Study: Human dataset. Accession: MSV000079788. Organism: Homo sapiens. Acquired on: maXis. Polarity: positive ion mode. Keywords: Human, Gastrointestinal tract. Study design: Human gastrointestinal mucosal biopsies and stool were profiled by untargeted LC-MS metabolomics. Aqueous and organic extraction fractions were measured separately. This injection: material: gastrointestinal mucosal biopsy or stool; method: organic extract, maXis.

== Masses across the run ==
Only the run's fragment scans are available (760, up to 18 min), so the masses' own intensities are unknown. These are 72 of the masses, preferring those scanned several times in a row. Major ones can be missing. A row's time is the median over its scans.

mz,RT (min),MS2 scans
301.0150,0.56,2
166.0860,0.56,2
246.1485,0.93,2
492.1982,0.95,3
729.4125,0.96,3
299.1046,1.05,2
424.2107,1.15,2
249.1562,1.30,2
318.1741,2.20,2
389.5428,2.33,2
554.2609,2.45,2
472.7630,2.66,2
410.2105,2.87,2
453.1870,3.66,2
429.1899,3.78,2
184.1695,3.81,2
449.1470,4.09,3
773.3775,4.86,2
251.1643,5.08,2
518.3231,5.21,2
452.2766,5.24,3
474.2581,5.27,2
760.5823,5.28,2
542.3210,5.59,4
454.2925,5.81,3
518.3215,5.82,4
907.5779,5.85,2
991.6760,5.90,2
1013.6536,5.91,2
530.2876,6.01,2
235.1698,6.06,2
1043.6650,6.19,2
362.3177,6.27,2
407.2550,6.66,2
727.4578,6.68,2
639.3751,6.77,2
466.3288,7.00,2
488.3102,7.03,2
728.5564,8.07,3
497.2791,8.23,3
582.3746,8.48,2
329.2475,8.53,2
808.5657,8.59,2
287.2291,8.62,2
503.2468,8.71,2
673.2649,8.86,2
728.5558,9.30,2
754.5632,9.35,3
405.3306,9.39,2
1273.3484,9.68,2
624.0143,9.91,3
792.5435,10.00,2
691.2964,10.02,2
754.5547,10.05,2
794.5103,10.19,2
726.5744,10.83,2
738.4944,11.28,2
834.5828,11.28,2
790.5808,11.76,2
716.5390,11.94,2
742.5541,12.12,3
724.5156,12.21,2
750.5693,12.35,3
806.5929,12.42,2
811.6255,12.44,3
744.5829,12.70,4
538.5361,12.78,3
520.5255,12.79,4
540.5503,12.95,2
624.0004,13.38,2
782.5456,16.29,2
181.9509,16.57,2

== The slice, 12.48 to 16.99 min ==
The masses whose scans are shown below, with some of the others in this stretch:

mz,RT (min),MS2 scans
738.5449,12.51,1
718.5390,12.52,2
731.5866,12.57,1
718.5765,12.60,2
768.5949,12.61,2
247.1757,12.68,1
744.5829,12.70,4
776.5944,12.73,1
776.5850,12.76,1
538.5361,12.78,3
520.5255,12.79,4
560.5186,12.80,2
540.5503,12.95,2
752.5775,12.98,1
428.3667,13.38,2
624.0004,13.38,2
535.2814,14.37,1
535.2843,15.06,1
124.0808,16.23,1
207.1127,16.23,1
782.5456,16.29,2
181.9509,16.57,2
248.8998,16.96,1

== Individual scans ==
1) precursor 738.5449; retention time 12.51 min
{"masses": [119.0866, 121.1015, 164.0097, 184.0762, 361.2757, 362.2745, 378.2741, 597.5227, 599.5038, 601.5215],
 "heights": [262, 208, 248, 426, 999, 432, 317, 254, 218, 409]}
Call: Ion formula probably C42H77NO7P+. Class: Glycerophospholipids.
Peaks: 601.5215 = C39H69O4+ (C3H8NO3P lost) | 599.5038 = C39H67O4+ (C3H10NO3P lost) | 597.5227 = C40H69O3+ (C2H8NO4P lost) | 361.2757 = C26H35N+• | 184.0762 = C12H10NO+ | 164.0097 = C4H7NO4P+ | 121.1015 = C9H13+

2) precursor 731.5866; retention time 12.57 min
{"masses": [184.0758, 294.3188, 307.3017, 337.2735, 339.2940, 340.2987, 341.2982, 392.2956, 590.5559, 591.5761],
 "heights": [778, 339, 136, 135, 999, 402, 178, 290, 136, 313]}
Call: No annotation.

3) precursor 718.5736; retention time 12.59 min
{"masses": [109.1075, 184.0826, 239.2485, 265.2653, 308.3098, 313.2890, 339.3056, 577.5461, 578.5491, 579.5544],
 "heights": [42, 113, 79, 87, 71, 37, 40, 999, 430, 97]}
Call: Likely the lipid PC O-32:1 (C40H80NO7P, [M+H]+). A better scan would help confirm this.
Peaks: 339.3056 = C25H39+

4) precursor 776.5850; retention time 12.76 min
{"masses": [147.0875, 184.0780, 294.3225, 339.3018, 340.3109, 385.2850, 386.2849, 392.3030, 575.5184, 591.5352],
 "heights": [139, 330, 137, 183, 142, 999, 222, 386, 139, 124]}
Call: No annotation.

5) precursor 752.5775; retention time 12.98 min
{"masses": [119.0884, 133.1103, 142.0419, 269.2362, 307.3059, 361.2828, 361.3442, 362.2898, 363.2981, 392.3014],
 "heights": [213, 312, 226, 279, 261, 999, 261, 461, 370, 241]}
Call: Unassigned.

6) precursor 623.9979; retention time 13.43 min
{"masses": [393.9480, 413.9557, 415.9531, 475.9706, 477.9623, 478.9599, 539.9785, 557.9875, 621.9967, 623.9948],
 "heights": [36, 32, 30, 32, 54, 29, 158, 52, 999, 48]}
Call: Likely inorganic or metal-containing ion.

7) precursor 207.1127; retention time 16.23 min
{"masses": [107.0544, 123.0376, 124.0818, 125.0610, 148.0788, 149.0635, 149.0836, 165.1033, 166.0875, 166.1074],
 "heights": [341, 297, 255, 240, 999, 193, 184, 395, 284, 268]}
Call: Ion formula probably C11H15N2O2+. Much of the strong signal is not assigned to this ion.

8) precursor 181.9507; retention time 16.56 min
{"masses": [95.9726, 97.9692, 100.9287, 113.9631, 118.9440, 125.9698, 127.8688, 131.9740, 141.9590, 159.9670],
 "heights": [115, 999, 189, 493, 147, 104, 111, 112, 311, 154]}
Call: Likely inorganic or metal-containing ion.

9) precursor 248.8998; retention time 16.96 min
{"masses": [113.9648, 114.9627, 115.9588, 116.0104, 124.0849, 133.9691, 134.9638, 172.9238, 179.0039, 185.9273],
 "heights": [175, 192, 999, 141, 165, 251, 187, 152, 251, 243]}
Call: Likely inorganic or metal-containing ion.

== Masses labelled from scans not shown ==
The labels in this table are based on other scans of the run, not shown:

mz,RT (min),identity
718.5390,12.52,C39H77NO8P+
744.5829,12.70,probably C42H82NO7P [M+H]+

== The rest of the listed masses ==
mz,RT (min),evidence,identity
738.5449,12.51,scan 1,tentatively C42H77NO7P+
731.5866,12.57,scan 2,unknown
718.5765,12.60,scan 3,"likely PC O-32:1, C40H80NO7P [M+H]+"
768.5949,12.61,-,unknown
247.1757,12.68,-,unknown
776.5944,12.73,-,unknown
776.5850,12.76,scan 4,unknown
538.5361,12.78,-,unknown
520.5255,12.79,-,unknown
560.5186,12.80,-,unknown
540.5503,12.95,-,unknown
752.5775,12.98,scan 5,unknown
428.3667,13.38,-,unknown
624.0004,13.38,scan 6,probably an inorganic or metal-containing ion
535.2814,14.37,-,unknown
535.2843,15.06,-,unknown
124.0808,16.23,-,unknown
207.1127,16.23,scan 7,tentatively C11H15N2O2+ (the spectrum may be mixed)
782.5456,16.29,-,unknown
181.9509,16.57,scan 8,probably an inorganic or metal-containing ion
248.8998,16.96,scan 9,probably an inorganic or metal-containing ion